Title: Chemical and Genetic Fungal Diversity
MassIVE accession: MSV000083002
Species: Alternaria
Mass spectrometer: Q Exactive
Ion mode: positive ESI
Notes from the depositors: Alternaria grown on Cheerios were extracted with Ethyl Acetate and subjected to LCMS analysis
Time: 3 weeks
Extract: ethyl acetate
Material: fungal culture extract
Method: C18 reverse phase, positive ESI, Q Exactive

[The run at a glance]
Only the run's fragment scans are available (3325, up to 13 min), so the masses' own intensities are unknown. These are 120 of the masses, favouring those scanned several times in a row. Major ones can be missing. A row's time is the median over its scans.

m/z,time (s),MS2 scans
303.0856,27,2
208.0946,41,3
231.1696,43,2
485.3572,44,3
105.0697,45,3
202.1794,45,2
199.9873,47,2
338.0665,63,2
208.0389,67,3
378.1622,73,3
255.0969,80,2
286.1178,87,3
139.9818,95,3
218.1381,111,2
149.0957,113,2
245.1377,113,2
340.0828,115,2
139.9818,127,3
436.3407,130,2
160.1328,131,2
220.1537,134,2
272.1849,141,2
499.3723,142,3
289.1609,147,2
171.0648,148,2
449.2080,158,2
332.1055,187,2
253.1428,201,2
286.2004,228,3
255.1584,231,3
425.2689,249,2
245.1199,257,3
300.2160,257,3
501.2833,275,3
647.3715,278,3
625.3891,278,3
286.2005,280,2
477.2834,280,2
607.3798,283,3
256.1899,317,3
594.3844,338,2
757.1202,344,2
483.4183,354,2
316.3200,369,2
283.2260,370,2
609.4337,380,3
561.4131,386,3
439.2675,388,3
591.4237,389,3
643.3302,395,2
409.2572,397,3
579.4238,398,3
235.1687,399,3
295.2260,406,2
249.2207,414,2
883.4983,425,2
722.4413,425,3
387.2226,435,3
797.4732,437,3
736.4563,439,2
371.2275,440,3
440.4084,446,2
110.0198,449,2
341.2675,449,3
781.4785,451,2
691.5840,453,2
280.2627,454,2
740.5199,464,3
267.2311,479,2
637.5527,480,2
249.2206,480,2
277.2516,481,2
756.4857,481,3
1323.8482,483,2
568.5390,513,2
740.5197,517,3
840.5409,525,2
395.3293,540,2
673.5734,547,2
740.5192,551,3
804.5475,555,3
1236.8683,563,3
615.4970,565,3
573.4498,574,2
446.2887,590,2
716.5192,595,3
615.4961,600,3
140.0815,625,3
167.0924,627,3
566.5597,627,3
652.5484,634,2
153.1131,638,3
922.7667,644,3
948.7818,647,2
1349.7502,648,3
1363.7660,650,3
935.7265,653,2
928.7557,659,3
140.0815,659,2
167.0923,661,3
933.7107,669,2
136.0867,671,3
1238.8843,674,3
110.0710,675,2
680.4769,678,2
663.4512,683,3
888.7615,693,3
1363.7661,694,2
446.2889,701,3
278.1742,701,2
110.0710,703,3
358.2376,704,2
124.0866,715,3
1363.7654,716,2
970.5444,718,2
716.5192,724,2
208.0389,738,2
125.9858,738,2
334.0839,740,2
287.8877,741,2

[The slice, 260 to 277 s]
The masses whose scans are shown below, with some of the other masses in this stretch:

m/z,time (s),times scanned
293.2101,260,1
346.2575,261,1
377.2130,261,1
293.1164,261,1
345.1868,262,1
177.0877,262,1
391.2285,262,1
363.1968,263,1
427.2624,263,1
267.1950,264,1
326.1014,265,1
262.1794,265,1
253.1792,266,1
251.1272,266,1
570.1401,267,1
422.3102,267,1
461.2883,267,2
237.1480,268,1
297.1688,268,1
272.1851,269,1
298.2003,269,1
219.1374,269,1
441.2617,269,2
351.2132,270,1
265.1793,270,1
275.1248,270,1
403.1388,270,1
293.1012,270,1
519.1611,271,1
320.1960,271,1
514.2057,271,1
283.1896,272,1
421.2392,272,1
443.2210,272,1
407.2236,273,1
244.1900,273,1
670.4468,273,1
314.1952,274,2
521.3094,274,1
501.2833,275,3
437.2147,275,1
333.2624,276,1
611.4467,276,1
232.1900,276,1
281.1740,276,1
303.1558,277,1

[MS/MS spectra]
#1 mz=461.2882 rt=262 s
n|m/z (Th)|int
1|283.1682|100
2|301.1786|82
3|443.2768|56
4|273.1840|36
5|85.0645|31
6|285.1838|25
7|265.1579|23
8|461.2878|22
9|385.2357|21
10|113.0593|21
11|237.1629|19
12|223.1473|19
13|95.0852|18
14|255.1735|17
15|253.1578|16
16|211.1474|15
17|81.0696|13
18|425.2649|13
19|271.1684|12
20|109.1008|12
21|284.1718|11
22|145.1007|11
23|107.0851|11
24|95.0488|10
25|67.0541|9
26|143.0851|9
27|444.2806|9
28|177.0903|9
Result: Composition C27H41O6+; not identified further. (p = 1.00).
Annotated peaks:
  67.0541 C5H7+
  81.0696 C6H9+
  85.0645 C5H9O+
  95.0488 C6H7O+
  95.0852 C7H11+
  107.0851 C8H11+
  109.1008 C8H13+
  113.0593 C6H9O2+
  143.0851 C11H11+
  145.1007 C11H13+
  177.0903 C11H13O2+
  211.1474 C16H19+
  223.1473 C17H19+
  237.1629 C18H21+
  253.1578 C18H21O+
  255.1735 C18H23O+
  271.1684 C18H23O2+
  273.1840 C18H25O2+
  283.1682 C19H23O2+
  285.1838 C19H25O2+
  301.1786 C19H25O3+
  385.2357 C24H33O4+
  443.2768 C27H39O5+
  461.2878 C27H41O6+ (precursor)

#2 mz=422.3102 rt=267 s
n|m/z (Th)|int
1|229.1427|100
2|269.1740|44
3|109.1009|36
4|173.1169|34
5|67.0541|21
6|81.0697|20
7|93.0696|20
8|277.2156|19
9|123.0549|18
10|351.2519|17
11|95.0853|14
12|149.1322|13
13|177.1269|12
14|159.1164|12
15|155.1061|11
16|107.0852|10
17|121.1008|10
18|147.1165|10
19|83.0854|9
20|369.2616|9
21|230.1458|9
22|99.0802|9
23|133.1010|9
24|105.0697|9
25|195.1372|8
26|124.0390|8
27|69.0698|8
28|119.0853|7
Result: Probably MG 18:1;O3, C21H40O7, as [M+NH4]+. (p = 0.72).
Annotated peaks:
  67.0541 C5H7+
  69.0698 C5H9+
  81.0697 C6H9+
  83.0854 C6H11+
  93.0696 C7H9+
  95.0853 C7H11+
  99.0802 C6H11O+
  105.0697 C8H9+
  107.0852 C8H11+
  109.1009 C8H13+
  119.0853 C9H11+
  133.1010 C10H13+
  147.1165 C11H15+
  149.1322 C11H17+
  155.1061 C9H15O2+
  159.1164 C12H15+
  173.1169 C9H17O3+
  177.1269 C12H17O+
  195.1372 C12H19O2+
  229.1427 C12H21O4+
  277.2156 C18H29O2+
  351.2519 C21H35O4+
  369.2616 C21H37O5+

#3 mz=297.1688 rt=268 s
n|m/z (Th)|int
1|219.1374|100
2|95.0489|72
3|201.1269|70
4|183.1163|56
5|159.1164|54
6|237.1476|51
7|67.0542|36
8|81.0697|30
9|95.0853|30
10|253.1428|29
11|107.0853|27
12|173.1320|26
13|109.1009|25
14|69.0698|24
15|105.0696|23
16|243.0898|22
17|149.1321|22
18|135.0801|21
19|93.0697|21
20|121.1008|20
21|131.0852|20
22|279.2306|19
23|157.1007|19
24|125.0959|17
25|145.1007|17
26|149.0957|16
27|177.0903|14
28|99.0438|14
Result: C16H25O5+; most likely C16H24O5 as [M+H]+. No structure assigned. (p = 0.72).
Annotated peaks:
  67.0542 C5H7+
  69.0698 C5H9+
  81.0697 C6H9+
  93.0697 C7H9+
  95.0489 C6H7O+
  95.0853 C7H11+
  99.0438 C5H7O2+
  105.0696 C8H9+
  107.0853 C8H11+
  109.1009 C8H13+
  125.0959 C8H13O+
  131.0852 C10H11+
  135.0801 C9H11O+
  145.1007 C11H13+
  149.0957 C10H13O+
  149.1321 C11H17+
  157.1007 C12H13+
  159.1164 C12H15+
  173.1320 C13H17+
  177.0903 C11H13O2+
  183.1163 C14H15+
  201.1269 C14H17O+
  219.1374 C14H19O2+
  237.1476 C14H21O3+
  253.1428 C14H21O4+

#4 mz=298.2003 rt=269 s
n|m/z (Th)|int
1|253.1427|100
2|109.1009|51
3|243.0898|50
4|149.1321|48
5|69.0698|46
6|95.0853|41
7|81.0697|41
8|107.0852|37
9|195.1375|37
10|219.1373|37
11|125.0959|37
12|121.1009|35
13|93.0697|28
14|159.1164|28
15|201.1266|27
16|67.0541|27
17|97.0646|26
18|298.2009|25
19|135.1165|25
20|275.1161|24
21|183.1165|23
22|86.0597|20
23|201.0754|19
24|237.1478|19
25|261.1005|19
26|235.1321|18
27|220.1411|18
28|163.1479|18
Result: Tentative composition C16H28NO4+. (p = 0.85).
Annotated peaks:
  67.0541 C5H7+
  69.0698 C5H9+
  81.0697 C6H9+
  86.0597 C4H8NO+
  93.0697 C7H9+
  95.0853 C7H11+
  97.0646 C6H9O+
  107.0852 C8H11+
  109.1009 C8H13+
  125.0959 C8H13O+
  135.1165 C10H15+
  149.1321 C11H17+
  159.1164 C12H15+
  163.1479 C12H19+
  183.1165 C14H15+
  195.1375 C12H19O2+
  201.1266 C14H17O+
  219.1373 C14H19O2+
  235.1321 C14H19O3+
  237.1478 C14H21O3+
  253.1427 C14H21O4+
  298.2009 C16H28NO4+ (precursor)

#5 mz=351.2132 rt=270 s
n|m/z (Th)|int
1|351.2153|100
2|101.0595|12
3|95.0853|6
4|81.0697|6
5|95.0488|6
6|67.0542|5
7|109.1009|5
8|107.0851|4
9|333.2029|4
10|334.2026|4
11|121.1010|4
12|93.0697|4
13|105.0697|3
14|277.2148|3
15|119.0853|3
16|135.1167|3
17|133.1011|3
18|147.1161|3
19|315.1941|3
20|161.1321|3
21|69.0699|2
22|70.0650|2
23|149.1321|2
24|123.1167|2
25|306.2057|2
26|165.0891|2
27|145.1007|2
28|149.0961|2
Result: Precursor loses H2O to 333.2029. Fragments with one fitting formula: 161.1321 C12H17+, 149.1321 C11H17+, 149.0961 C10H13O+, 147.1161 C11H15+, 145.1007 C11H13+, 135.1167 C10H15+, 133.1011 C10H13+, 123.1167 C9H15+, 119.0853 C9H11+, 109.1009 C8H13+, 107.0851 C8H11+, 105.0697 C8H9+, 101.0595 C5H9O2+, 95.0853 C7H11+, 95.0488 C6H7O+, 93.0697 C7H9+, 81.0697 C6H9+, 70.0650 C4H8N+, 69.0699 C5H9+, 67.0542 C5H7+.

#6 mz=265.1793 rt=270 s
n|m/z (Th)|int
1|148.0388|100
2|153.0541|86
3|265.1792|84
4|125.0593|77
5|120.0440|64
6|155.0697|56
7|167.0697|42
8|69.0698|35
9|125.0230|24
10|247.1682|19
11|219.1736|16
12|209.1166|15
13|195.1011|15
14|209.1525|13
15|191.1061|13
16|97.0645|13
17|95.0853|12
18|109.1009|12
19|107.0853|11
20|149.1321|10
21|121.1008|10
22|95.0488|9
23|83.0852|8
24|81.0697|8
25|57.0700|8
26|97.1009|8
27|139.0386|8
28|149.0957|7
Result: Composition C16H25O3+; not identified further. (p = 0.99).
Annotated peaks:
  57.0700 C4H9+
  69.0698 C5H9+
  81.0697 C6H9+
  83.0852 C6H11+
  95.0488 C6H7O+
  95.0853 C7H11+
  97.0645 C6H9O+
  97.1009 C7H13+
  107.0853 C8H11+
  109.1009 C8H13+
  125.0230 C6H5O3+
  125.0593 C7H9O2+
  139.0386 C7H7O3+
  149.0957 C10H13O+
  149.1321 C11H17+
  153.0541 C8H9O3+
  155.0697 C8H11O3+
  167.0697 C9H11O3+
  191.1061 C12H15O2+
  195.1011 C11H15O3+
  209.1166 C12H17O3+
  209.1525 C13H21O2+
  219.1736 C15H23O+
  247.1682 C16H23O2+
  265.1792 C16H25O3+ (precursor)

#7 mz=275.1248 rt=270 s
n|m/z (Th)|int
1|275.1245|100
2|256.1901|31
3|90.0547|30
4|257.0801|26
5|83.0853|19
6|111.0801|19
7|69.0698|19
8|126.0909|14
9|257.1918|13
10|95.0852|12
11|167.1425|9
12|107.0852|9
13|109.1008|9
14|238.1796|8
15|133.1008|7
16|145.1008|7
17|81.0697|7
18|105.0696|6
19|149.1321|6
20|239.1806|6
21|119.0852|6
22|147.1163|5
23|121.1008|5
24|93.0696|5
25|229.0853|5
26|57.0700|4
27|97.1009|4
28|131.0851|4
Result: C14H20NaO4+; most likely C14H20O4 as [M+Na]+. No structure assigned. Another ion of the same compound would help confirm this. (p = 0.84).
Annotated peaks:
  57.0700 C4H9+
  69.0698 C5H9+
  81.0697 C6H9+
  83.0853 C6H11+
  93.0696 C7H9+
  95.0852 C7H11+
  97.1009 C7H13+
  105.0696 C8H9+
  107.0852 C8H11+
  109.1008 C8H13+
  111.0801 C7H11O+
  119.0852 C9H11+
  131.0851 C10H11+
  133.1008 C10H13+
  145.1008 C11H13+
  147.1163 C11H15+
  149.1321 C11H17+
  167.1425 C11H19O+
  275.1245 C14H20NaO4+ (precursor)

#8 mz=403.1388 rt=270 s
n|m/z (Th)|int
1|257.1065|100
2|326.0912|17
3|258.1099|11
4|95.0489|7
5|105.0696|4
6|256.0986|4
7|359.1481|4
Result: C22H19N4O4+; most likely C22H18N4O4 as [M+H]+. No structure assigned. (p = 0.71).
Annotated peaks:
  95.0489 C6H7O+
  105.0696 C8H9+
  257.1065 C18H13N2+
  326.0912 C20H12N3O2+
  359.1481 C21H19N4O2+

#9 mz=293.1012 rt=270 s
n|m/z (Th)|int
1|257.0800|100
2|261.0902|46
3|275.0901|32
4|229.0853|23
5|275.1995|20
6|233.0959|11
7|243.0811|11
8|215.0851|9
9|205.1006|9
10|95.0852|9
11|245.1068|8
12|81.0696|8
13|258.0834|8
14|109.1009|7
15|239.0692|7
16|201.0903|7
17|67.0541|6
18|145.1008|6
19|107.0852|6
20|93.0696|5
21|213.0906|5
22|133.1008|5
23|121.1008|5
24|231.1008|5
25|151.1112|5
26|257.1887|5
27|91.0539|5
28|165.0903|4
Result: Tentatively Altenuene, COc1cc(O)c2c(c1)C1=CC(O)C(O)CC1(C)OC2=O or a related isomer (C15H16O6, [M+H]+). (p = 0.68).
Annotated peaks:
  67.0541 C5H7+
  81.0696 C6H9+
  91.0539 C7H7+
  93.0696 C7H9+
  95.0852 C7H11+
  107.0852 C8H11+
  109.1009 C8H13+
  133.1008 C10H13+
  145.1008 C11H13+
  165.0903 C10H13O2+
  201.0903 C13H13O2+
  213.0906 C14H13O2+
  229.0853 C14H13O3+
  231.1008 C14H15O3+
  239.0692 C15H11O3+
  257.0800 C15H13O4+
  275.0901 C15H15O5+
Ranked candidates for C15H16O6 [M+H]+:
  Altenuene, COc1cc(O)c2c(c1)C1=CC(O)C(O)CC1(C)OC2=O: 0.47
  not listed: 0.53

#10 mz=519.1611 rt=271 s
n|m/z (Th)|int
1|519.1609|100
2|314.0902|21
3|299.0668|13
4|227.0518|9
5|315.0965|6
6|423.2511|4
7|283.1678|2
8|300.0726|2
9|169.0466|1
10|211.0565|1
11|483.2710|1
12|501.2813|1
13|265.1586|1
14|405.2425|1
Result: C27H28NaO9+; most likely C27H28O9 as [M+Na]+. No structure assigned. (p = 0.95).
Annotated peaks:
  169.0466 C6H10NaO4+
  211.0565 C8H12NaO5+
  227.0518 C8H12NaO6+
  265.1586 C19H21O+
  283.1678 C19H23O2+
  299.0668 C18H12NaO3+
  314.0902 C19H15NaO3+•
  519.1609 C27H28NaO9+ (precursor)

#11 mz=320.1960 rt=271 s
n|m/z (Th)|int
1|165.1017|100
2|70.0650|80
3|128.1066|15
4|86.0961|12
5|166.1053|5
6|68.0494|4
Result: Tentative composition C17H26N3O3+. Another ion of the same compound would help confirm this. (p = 0.53).
Annotated peaks:
  68.0494 C4H6N+
  70.0650 C4H8N+
  86.0961 C5H12N+
  128.1066 C7H14NO+
  165.1017 C9H13N2O+

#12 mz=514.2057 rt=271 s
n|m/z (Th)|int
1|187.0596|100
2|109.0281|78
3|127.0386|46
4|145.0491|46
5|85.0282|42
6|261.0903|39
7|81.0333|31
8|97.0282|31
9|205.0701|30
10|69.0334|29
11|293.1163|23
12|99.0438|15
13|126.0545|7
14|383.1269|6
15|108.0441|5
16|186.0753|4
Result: Elutes with scan 10, and together they fit one molecule, C27H28O9, as [M+Na]+ there and [M+NH4]+ here. That would make the ion C27H32NO9+.
Annotated peaks:
  69.0334 C4H5O+
  81.0333 C5H5O+
  85.0282 C4H5O2+
  97.0282 C5H5O2+
  99.0438 C5H7O2+
  109.0281 C6H5O2+
  127.0386 C6H7O3+
  145.0491 C6H9O4+
  186.0753 C8H12NO4+
  187.0596 C8H11O5+
  205.0701 C8H13O6+
  261.0903 C18H13O2+
  293.1163 C19H17O3+
  383.1269 C25H19O4+

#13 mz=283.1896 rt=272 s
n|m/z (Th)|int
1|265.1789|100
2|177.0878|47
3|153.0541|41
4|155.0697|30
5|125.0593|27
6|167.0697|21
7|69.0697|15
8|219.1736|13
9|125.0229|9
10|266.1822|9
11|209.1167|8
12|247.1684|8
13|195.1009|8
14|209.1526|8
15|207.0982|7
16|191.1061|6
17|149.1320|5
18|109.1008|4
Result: C16H27O4+; most likely C16H26O4 as [M+H]+. No structure assigned. (p = 1.00).
Annotated peaks:
  69.0697 C5H9+
  109.1008 C8H13+
  125.0229 C6H5O3+
  125.0593 C7H9O2+
  149.1320 C11H17+
  153.0541 C8H9O3+
  155.0697 C8H11O3+
  167.0697 C9H11O3+
  195.1009 C11H15O3+
  209.1167 C12H17O3+
  209.1526 C13H21O2+
  219.1736 C15H23O+
  247.1684 C16H23O2+
  265.1789 C16H25O3+

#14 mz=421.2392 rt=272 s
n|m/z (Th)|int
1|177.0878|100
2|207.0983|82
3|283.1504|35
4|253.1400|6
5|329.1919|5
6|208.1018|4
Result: Likely COCOCN(COC)c1nc(N(COC)COC)nc(N(COC)COC)n1 (C16H32N6O7, [M+H]+). (p = 0.76). Class: Organonitrogen compounds.
Annotated peaks:
  177.0878 C7H9N6+
  207.0983 C8H11N6O+
  329.1919 C13H25N6O4+
Ranked candidates for C16H32N6O7 [M+H]+:
  COCOCN(COC)c1nc(N(COC)COC)nc(N(COC)COC)n1: 0.76
  not listed: 0.24

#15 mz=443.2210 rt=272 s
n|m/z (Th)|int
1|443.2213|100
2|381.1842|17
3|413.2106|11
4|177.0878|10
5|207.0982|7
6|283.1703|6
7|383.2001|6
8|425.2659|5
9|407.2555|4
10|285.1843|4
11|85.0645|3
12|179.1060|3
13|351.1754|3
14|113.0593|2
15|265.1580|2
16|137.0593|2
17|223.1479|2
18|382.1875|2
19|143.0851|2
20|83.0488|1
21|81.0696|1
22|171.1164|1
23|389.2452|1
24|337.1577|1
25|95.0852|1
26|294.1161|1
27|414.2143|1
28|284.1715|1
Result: Comes out with scan 14, and together they fit one molecule, C16H32N6O7, as [M+H]+ there and [M+Na]+ here. Tentatively COCOCN(COC)c1nc(N(COC)COC)nc(N(COC)COC)n1 or a related isomer (C16H32N6O7, [M+Na]+). (p = 0.51).
Annotated peaks:
  81.0696 C6H9+
  83.0488 C5H7O+
  85.0645 C5H9O+
  95.0852 C7H11+
  113.0593 C6H9O2+
  137.0593 C8H9O2+
  143.0851 C11H11+
  179.1060 C11H15O2+
  294.1161 C10H17N5NaO4+
  337.1577 C12H22N6NaO4+
  381.1842 C14H26N6NaO5+
  383.2001 C14H28N6NaO5+
  413.2106 C15H30N6NaO6+
  443.2213 C16H32N6NaO7+ (precursor)
Ranked candidates for C16H32N6O7 [M+Na]+:
  COCOCN(COC)c1nc(N(COC)COC)nc(N(COC)COC)n1: 0.19
  COCN(COC)c1nc(N(COC)COC)nc(N(COC)COCCO)n1 (in silico): 0.04
  not listed: 0.77

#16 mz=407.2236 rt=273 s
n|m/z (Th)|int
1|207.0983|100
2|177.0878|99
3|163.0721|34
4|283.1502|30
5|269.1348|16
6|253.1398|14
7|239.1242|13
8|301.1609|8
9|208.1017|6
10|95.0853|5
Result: C15H31N6O7+; most likely C15H30N6O7 as [M+H]+. No structure assigned. (p = 0.75).
Annotated peaks:
  95.0853 C7H11+
  163.0721 C6H7N6+
  177.0878 C7H9N6+
  207.0983 C8H11N6O+
  283.1502 C10H23N2O7+
  301.1609 C11H21N6O4+
Ranked candidates for C15H30N6O7 [M+H]+:
  COCOCN(COC)c1nc(N(CO)COC)nc(N(COC)COC)n1: 0.49
  not listed: 0.51

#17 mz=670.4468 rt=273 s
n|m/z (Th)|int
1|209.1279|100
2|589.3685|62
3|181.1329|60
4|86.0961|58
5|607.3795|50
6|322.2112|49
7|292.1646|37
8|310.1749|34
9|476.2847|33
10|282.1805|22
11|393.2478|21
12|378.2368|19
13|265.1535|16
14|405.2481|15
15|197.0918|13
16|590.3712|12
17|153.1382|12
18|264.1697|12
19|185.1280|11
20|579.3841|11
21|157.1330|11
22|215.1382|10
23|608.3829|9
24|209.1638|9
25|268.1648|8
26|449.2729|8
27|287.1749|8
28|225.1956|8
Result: Precursor loses C3H9NO2 to 579.3841. Fragments with one fitting formula: 157.1330 C8H17N2O+, 153.1382 C9H17N2+, 86.0961 C5H12N+.

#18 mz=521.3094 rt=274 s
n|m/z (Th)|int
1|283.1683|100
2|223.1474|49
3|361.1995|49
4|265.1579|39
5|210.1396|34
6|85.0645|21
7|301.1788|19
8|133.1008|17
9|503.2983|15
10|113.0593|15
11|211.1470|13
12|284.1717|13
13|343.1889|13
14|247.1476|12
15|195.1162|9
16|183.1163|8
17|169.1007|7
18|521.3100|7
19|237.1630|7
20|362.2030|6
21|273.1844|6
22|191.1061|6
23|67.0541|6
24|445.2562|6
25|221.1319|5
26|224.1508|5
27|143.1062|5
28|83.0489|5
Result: Composition C29H45O8+; not identified further. (p = 0.99).
Annotated peaks:
  67.0541 C5H7+
  83.0489 C5H7O+
  85.0645 C5H9O+
  113.0593 C6H9O2+
  133.1008 C10H13+
  143.1062 C8H15O2+
  169.1007 C13H13+
  183.1163 C14H15+
  191.1061 C12H15O2+
  195.1162 C15H15+
  210.1396 C16H18+•
  211.1470 C16H19+
  221.1319 C17H17+
  223.1474 C17H19+
  237.1630 C18H21+
  247.1476 C19H19+
  265.1579 C19H21O+
  273.1844 C18H25O2+
  283.1683 C19H23O2+
  301.1788 C19H25O3+
  343.1889 C21H27O4+
  361.1995 C21H29O5+
  445.2562 C26H37O6+
  503.2983 C29H43O7+
  521.3100 C29H45O8+ (precursor)

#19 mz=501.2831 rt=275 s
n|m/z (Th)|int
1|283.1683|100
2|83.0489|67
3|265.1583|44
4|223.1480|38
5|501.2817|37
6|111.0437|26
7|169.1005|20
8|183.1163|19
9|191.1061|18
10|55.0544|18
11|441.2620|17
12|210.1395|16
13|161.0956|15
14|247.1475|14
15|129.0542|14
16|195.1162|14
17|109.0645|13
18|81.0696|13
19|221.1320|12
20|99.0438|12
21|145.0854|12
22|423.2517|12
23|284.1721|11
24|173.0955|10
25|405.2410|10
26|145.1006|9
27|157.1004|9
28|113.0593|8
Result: Composition C29H41O7+; not identified further. (p = 0.99).
Annotated peaks:
  55.0544 C4H7+
  81.0696 C6H9+
  83.0489 C5H7O+
  99.0438 C5H7O2+
  109.0645 C7H9O+
  111.0437 C6H7O2+
  113.0593 C6H9O2+
  129.0542 C6H9O3+
  145.0854 C7H13O3+
  145.1006 C11H13+
  157.1004 C12H13+
  161.0956 C11H13O+
  169.1005 C13H13+
  173.0955 C12H13O+
  183.1163 C14H15+
  191.1061 C12H15O2+
  195.1162 C15H15+
  210.1395 C16H18+•
  221.1320 C17H17+
  223.1480 C17H19+
  247.1475 C19H19+
  265.1583 C19H21O+
  283.1683 C19H23O2+
  405.2410 C27H33O3+
  423.2517 C27H35O4+
  441.2620 C27H37O5+
  501.2817 C29H41O7+ (precursor)

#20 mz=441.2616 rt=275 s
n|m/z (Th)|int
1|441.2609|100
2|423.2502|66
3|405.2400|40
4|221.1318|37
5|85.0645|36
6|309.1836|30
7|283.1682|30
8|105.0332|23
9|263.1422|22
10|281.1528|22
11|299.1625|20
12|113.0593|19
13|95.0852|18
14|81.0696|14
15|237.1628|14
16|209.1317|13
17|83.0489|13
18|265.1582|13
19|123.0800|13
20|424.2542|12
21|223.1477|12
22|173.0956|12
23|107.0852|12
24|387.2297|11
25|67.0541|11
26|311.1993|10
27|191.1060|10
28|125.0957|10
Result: Composition C27H37O5+; not identified further. A better scan would help confirm this. (p = 0.92).
Annotated peaks:
  67.0541 C5H7+
  81.0696 C6H9+
  83.0489 C5H7O+
  85.0645 C5H9O+
  95.0852 C7H11+
  105.0332 C7H5O+
  107.0852 C8H11+
  113.0593 C6H9O2+
  123.0800 C8H11O+
  125.0957 C8H13O+
  173.0956 C12H13O+
  191.1060 C12H15O2+
  209.1317 C16H17+
  221.1318 C17H17+
  223.1477 C17H19+
  237.1628 C18H21+
  263.1422 C19H19O+
  265.1582 C19H21O+
  281.1528 C19H21O2+
  283.1682 C19H23O2+
  299.1625 C19H23O3+
  309.1836 C21H25O2+
  311.1993 C21H27O2+
  387.2297 C27H31O2+
  405.2400 C27H33O3+
  441.2609 C27H37O5+ (precursor)

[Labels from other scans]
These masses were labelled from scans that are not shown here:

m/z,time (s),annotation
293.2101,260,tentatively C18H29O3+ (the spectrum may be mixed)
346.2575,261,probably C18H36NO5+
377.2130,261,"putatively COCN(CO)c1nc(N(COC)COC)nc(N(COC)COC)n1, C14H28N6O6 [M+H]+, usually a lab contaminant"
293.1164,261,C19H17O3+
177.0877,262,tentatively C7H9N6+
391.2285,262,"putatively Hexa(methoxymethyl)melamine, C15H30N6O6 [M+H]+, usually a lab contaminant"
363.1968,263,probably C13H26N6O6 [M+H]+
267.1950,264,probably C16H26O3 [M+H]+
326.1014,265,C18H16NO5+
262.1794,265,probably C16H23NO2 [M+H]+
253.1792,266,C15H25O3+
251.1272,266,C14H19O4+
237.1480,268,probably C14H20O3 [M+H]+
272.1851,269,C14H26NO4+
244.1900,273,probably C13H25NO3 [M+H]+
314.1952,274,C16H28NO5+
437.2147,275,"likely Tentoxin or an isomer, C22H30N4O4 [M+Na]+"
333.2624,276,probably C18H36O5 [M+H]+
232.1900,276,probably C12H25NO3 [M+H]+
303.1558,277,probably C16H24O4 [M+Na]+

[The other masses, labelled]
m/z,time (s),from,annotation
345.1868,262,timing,probably [M+H-H2O]+ of the molecule that gives 363.1968 (C13H26N6O6)
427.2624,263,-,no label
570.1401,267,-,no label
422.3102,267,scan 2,"likely MG 18:1;O3, C21H40O7 [M+NH4]+"
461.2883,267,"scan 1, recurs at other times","C27H41O6+ (perhaps background, or a peak's tail)"
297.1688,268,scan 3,probably C16H24O5 [M+H]+
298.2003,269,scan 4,tentatively C16H28NO4+
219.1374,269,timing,probably [M+H-H2O]+ of the molecule that gives 237.1480 (C14H20O3)
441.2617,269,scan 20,probably C27H37O5+
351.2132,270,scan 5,no label
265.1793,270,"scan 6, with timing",probably [M+H-H2O]+ of the molecule that gives 283.1896 (C16H26O4)
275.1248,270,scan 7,probably C14H20O4 [M+Na]+
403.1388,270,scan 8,probably C22H18N4O4 [M+H]+
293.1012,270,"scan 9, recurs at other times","tentatively Altenuene or an isomer, C15H16O6 [M+H]+ (perhaps background, or a peak's tail)"
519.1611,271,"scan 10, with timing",probably [M+Na]+ of the molecule that gives 514.2057 (C27H28O9)
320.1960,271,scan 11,tentatively C17H26N3O3+
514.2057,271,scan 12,probably C27H28O9 [M+NH4]+
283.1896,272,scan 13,probably C16H26O4 [M+H]+
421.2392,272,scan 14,"likely COCOCN(COC)c1nc(N(COC)COC)nc(N(COC)COC)n1, C16H32N6O7 [M+H]+, usually a lab contaminant"
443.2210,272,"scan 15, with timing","probably [M+Na]+ of the molecule that gives 421.2392 (likely COCOCN(COC)c1nc(N(COC)COC)nc(N(COC)COC)n1), usually a lab contaminant"
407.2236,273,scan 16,probably C15H30N6O7 [M+H]+
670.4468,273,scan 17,no label
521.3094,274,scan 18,C29H45O8+
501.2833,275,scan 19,C29H41O7+
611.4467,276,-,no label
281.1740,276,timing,probably [M+H]+ of the molecule that gives 303.1558 (C16H24O4)

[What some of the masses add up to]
- At 263 s, 2 masses probably come from one molecule, C13H26N6O6: 363.1968 [M+H]+ and 345.1868 [M+H-H2O]+.
- At 268 s, 2 masses probably come from one molecule, C14H20O3: 237.1480 [M+H]+ and 219.1374 [M+H-H2O]+.
- At 271 s, 2 masses probably come from one molecule, C27H28O9: 514.2057 [M+NH4]+ and 519.1611 [M+Na]+.
- At 272 s, 2 masses probably come from one molecule, C16H26O4: 283.1896 [M+H]+ and 265.1793 [M+H-H2O]+.
- At 272 s, 2 masses probably come from one molecule, likely COCOCN(COC)c1nc(N(COC)COC)nc(N(COC)COC)n1 (C16H32N6O7), usually a lab contaminant: 421.2392 [M+H]+ and 443.2210 [M+Na]+.
- At 277 s, 2 masses probably come from one molecule, C16H24O4: 303.1558 [M+Na]+ and 281.1740 [M+H]+.